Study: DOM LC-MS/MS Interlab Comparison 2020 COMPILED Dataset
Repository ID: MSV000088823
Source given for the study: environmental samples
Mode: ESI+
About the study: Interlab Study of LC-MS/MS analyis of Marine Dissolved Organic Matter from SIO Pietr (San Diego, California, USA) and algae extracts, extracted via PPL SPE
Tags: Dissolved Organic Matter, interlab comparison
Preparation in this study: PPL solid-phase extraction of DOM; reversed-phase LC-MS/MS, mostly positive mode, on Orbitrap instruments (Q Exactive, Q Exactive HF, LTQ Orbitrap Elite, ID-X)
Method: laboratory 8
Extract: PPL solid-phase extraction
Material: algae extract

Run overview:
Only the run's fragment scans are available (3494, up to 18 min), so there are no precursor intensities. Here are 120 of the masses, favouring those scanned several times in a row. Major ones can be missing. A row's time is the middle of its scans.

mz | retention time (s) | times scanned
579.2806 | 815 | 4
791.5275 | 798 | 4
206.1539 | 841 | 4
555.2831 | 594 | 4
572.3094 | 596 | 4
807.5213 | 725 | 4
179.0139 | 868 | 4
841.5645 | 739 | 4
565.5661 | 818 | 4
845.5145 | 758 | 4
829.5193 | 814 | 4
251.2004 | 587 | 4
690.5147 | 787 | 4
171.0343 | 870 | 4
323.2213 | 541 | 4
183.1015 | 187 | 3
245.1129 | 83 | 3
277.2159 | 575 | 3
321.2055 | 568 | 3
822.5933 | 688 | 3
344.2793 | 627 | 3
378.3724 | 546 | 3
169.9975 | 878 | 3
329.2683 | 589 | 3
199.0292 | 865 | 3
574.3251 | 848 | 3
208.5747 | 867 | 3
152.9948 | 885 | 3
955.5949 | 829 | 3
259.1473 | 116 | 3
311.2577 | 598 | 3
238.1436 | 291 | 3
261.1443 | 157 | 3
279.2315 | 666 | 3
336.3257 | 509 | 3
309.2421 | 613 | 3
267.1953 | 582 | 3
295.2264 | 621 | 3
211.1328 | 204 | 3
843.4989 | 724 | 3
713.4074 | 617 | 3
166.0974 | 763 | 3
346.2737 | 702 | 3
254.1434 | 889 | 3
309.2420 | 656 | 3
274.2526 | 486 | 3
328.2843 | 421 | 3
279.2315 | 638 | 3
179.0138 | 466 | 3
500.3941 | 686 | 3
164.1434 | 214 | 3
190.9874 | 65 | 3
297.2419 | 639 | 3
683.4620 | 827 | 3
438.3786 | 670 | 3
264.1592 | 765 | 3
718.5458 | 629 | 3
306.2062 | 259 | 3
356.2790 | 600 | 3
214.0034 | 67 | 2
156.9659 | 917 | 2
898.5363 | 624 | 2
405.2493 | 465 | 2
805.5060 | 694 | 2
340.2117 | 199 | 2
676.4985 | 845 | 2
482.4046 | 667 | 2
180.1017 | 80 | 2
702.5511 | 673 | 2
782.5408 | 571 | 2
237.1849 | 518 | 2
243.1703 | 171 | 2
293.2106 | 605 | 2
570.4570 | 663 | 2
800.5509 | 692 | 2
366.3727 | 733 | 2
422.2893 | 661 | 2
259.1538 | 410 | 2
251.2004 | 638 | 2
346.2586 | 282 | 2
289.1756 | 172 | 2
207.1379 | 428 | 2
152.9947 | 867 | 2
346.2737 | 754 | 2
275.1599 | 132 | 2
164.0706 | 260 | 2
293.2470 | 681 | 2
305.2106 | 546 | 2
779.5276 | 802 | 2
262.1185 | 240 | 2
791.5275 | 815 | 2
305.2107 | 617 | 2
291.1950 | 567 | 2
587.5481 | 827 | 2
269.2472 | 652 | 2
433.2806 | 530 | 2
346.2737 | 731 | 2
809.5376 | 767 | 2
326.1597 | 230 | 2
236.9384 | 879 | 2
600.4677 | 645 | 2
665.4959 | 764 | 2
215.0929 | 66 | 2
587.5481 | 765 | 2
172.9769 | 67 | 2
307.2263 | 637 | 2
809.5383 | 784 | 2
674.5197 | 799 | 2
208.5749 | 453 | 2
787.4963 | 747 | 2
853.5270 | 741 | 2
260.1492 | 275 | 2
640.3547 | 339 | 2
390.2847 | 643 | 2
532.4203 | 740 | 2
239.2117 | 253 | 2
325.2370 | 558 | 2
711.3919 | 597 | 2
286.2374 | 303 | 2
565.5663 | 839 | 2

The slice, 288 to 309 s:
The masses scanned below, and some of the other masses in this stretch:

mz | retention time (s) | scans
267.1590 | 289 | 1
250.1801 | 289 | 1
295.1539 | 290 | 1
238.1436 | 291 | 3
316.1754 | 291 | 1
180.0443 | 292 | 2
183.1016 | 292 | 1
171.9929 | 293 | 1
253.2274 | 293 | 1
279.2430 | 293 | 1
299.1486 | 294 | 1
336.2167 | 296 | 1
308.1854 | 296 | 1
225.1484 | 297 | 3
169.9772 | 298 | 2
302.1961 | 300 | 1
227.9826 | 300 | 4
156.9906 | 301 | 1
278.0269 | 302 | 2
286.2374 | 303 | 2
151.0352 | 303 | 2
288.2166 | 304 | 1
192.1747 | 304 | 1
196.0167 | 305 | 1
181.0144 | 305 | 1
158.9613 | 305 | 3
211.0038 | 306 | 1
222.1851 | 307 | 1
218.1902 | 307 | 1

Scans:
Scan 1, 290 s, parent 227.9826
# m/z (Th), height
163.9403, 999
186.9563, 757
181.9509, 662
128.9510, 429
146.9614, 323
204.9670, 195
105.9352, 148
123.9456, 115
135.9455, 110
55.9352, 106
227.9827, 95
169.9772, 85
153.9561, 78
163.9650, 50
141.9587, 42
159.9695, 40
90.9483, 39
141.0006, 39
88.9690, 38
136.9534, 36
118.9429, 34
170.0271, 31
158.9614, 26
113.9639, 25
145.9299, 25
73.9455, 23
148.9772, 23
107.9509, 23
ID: Reads as inorganic or metal-containing ion. Confidence 0.80.

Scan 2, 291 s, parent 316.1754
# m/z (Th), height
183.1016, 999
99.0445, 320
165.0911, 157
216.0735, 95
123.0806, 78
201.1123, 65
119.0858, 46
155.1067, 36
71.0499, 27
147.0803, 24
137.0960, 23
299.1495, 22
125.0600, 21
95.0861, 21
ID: The ion is C15H26NO6+. Confidence 1.00.
Fragment ions: 99.0445 C5H7O2+ | 119.0858 C9H11+ | 123.0806 C8H11O+ | 165.0911 C10H13O2+ | 183.1016 C10H15O3+ | 201.1123 C10H17O4+

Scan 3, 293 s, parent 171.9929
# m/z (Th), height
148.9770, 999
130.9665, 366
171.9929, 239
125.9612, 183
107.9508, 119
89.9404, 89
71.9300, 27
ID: Reads as inorganic or metal-containing ion. Confidence 0.80.

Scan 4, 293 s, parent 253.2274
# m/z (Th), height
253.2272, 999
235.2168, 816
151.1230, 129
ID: C15H29N2O+; most likely C15H28N2O as [M+H]+. No structure assigned. Confidence 0.96.
Fragment ions: 151.1230 C9H15N2+ | 235.2168 C15H27N2+ loss of H2O | 253.2272 C15H29N2O+ precursor

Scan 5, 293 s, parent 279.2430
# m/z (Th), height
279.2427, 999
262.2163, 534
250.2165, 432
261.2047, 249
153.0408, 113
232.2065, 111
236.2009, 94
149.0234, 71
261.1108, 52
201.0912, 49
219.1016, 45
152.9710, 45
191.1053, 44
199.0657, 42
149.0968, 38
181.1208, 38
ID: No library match. No formula scored well. Mass differences fit NH3 to 262.2163. Low-mass fragments fit 149.0968 C10H13O+.

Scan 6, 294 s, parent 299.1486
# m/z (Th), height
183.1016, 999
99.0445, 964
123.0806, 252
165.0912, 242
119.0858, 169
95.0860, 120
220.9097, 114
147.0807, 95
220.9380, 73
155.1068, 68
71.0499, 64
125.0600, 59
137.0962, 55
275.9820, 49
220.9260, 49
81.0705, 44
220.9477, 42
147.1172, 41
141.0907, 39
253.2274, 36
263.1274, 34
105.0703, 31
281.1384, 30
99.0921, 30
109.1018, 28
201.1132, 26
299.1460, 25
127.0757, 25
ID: C15H23O6+; most likely C15H22O6 as [M+H]+. No structure assigned. Confidence 0.90.
Fragment ions: 71.0499 C4H7O+ | 81.0705 C6H9+ | 95.0860 C7H11+ | 99.0445 C5H7O2+ | 119.0858 C9H11+ | 123.0806 C8H11O+ | 125.0600 C7H9O2+ | 137.0962 C9H13O+ | 147.0807 C10H11O+ | 147.1172 C11H15+ | 155.1068 C9H15O2+ | 165.0912 C10H13O2+ | 183.1016 C10H15O3+ | 299.1460 C15H23O6+ precursor

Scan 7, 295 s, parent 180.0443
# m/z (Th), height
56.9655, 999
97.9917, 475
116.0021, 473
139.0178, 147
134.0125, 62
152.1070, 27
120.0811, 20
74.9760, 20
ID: Likely calcium adduct ion: CaC6H10N3O+. Confidence 0.94.

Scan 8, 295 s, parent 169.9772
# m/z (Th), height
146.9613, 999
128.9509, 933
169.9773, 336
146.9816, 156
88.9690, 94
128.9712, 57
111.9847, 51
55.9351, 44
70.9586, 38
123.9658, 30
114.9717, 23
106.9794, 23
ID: Reads as inorganic or metal-containing ion. Confidence 0.80.

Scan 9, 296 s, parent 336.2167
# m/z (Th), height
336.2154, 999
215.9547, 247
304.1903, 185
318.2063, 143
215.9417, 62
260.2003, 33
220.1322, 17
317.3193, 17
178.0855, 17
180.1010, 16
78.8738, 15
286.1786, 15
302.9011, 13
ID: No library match. No formula scored well. Mass differences fit H2O to 318.2063, CH4O to 304.1903.

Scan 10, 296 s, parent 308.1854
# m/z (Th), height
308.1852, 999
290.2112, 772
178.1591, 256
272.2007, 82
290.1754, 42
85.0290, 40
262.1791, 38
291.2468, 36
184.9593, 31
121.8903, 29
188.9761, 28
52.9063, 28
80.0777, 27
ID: Tentative composition C17H26NO4+.

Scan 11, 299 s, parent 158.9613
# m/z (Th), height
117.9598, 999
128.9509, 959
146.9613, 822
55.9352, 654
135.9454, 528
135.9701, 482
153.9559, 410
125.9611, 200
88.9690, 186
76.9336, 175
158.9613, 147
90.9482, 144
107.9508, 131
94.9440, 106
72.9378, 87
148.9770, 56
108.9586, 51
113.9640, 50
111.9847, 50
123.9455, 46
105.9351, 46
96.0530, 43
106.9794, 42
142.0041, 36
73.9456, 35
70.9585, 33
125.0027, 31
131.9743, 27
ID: Reads as inorganic or metal-containing ion. Confidence 0.80.

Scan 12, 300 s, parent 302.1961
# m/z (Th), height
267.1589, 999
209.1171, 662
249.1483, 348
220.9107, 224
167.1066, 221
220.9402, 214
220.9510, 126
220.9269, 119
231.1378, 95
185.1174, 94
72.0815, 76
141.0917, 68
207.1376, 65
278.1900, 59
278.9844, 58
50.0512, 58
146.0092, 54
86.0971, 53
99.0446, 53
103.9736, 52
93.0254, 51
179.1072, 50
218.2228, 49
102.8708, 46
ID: The ion is C15H28NO5+. Confidence 0.95.
Fragment ions: 72.0815 C4H10N+ | 86.0971 C5H12N+ | 99.0446 C5H7O2+ | 141.0917 C8H13O2+ | 146.0092 C4H4NO5+ | 167.1066 C10H15O2+ | 185.1174 C10H17O3+ | 207.1376 C13H19O2+ | 209.1171 C12H17O3+ | 231.1378 C15H19O2+ | 249.1483 C15H21O3+ loss of 2 H2O + NH3 | 267.1589 C15H23O4+ loss of H2O + NH3

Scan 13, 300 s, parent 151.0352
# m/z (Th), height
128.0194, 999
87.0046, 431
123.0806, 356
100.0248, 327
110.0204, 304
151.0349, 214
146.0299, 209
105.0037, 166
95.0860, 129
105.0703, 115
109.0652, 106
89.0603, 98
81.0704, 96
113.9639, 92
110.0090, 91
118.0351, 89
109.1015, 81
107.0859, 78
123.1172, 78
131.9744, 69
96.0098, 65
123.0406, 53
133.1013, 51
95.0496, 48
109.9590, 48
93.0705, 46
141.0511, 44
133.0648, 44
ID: Likely magnesium adduct ion: MgC5H7N2O2+. A better scan would help confirm this. Confidence 0.77.

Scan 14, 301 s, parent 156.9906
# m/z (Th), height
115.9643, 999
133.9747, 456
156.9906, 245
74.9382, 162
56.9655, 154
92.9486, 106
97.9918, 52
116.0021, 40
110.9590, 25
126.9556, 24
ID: Reads as inorganic or metal-containing ion. Confidence 0.80.

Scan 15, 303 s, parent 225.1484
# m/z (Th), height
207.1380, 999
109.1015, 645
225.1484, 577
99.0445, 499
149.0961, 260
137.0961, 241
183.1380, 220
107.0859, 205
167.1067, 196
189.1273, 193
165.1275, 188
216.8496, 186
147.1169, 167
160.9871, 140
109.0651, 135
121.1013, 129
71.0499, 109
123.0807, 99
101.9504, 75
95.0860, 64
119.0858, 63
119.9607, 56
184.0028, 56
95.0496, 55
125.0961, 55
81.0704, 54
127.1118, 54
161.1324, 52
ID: The ion is C13H21O3+. Confidence 1.00.
Fragment ions: 71.0499 C4H7O+ | 81.0704 C6H9+ | 95.0496 C6H7O+ | 95.0860 C7H11+ | 99.0445 C5H7O2+ | 107.0859 C8H11+ | 109.0651 C7H9O+ | 109.1015 C8H13+ | 119.0858 C9H11+ | 121.1013 C9H13+ | 123.0807 C8H11O+ | 125.0961 C8H13O+ | 127.1118 C8H15O+ loss of C5H6O2 | 137.0961 C9H13O+ loss of C4H8O2 | 147.1169 C11H15+ loss of C2H6O3 | 149.0961 C10H13O+ loss of C3H8O2 | 161.1324 C12H17+ loss of CH2O2 + H2O | 165.1275 C11H17O+ loss of C2H4O2 | 167.1067 C10H15O2+ loss of C3H6O | 183.1380 C11H19O2+ loss of C2H2O | 189.1273 C13H17O+ loss of 2 H2O | 207.1380 C13H19O2+ loss of H2O | 225.1484 C13H21O3+ precursor

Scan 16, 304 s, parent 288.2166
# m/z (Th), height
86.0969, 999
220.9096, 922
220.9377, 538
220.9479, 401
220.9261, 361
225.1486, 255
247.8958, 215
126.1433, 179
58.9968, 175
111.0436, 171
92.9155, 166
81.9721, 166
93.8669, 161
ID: The ion is C15H30NO4+.

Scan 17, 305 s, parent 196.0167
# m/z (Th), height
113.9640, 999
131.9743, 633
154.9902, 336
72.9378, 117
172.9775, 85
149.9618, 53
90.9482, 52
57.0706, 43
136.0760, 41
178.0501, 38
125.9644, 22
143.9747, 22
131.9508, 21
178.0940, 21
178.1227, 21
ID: Reads as inorganic or metal-containing ion. Confidence 0.80.

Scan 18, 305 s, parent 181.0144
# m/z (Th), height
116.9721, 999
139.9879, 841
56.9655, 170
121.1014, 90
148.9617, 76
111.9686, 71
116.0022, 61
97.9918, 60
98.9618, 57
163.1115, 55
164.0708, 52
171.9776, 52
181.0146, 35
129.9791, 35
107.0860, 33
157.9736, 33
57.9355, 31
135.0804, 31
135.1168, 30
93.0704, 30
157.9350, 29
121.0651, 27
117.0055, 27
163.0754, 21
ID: Reads as inorganic or metal-containing ion. Confidence 0.80.

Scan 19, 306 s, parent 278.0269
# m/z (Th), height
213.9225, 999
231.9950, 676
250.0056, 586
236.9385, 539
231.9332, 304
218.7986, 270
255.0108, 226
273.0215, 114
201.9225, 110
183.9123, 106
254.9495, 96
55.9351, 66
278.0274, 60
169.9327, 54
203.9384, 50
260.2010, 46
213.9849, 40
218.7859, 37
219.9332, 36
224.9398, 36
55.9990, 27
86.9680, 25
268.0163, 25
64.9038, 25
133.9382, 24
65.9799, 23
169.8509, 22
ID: Reads as inorganic or metal-containing ion. Confidence 0.80.

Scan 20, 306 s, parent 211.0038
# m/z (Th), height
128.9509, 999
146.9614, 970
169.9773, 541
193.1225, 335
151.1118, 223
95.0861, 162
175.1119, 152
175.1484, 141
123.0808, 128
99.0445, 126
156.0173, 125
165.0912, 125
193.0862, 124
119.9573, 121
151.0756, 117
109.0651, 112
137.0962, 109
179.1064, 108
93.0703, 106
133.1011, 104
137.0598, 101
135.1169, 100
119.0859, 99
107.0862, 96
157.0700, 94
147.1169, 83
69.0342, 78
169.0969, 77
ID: Likely iron adduct ion: FeC6H9N3O2+. Confidence 0.72.

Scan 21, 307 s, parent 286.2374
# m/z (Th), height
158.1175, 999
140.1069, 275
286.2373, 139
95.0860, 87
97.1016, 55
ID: C16H32NO3+; most likely C16H31NO3 as [M+H]+. No structure assigned. Confidence 0.76.
Fragment ions: 95.0860 C7H11+ | 97.1016 C7H13+ | 140.1069 C8H14NO+ | 158.1175 C8H16NO2+ | 286.2373 C16H32NO3+ precursor

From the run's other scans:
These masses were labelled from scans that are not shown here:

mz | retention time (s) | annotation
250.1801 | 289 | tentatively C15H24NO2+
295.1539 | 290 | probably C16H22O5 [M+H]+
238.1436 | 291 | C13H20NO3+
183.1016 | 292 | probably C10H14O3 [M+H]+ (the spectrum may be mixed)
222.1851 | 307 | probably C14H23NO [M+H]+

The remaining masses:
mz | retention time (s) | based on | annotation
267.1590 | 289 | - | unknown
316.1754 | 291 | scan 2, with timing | probably [M+NH4]+ of the molecule that gives 299.1486 (C15H22O6)
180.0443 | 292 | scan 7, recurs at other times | probably a calcium adduct ion (perhaps background, or a peak's tail)
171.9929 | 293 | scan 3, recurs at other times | probably an inorganic or metal-containing ion (perhaps background, or a peak's tail)
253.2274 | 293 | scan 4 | probably C15H28N2O [M+H]+
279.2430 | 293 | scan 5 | unknown
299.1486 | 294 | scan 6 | probably C15H22O6 [M+H]+
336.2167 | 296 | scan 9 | unknown
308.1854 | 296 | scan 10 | tentatively C17H26NO4+
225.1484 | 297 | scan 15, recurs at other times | C13H21O3+ (perhaps background, or a peak's tail)
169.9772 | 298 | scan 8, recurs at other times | probably an inorganic or metal-containing ion (perhaps background, or a peak's tail)
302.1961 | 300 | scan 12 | C15H28NO5+
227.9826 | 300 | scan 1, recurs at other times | probably an inorganic or metal-containing ion (perhaps background, or a peak's tail)
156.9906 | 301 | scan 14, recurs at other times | probably an inorganic or metal-containing ion (perhaps background, or a peak's tail)
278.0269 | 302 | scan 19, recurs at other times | probably an inorganic or metal-containing ion (perhaps background, or a peak's tail)
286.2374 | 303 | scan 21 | probably C16H31NO3 [M+H]+
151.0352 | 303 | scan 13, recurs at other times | probably a magnesium adduct ion (perhaps background, or a peak's tail)
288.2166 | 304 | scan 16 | probably C15H30NO4+
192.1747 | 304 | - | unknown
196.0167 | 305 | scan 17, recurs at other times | probably an inorganic or metal-containing ion (perhaps background, or a peak's tail)
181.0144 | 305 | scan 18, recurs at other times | probably an inorganic or metal-containing ion (perhaps background, or a peak's tail)
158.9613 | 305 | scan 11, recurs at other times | probably an inorganic or metal-containing ion (perhaps background, or a peak's tail)
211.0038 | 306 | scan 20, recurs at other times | probably an iron adduct ion (perhaps background, or a peak's tail)
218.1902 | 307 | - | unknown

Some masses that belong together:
- At 294 s, 2 masses probably come from one molecule, C15H22O6: 299.1486 [M+H]+ and 316.1754 [M+NH4]+.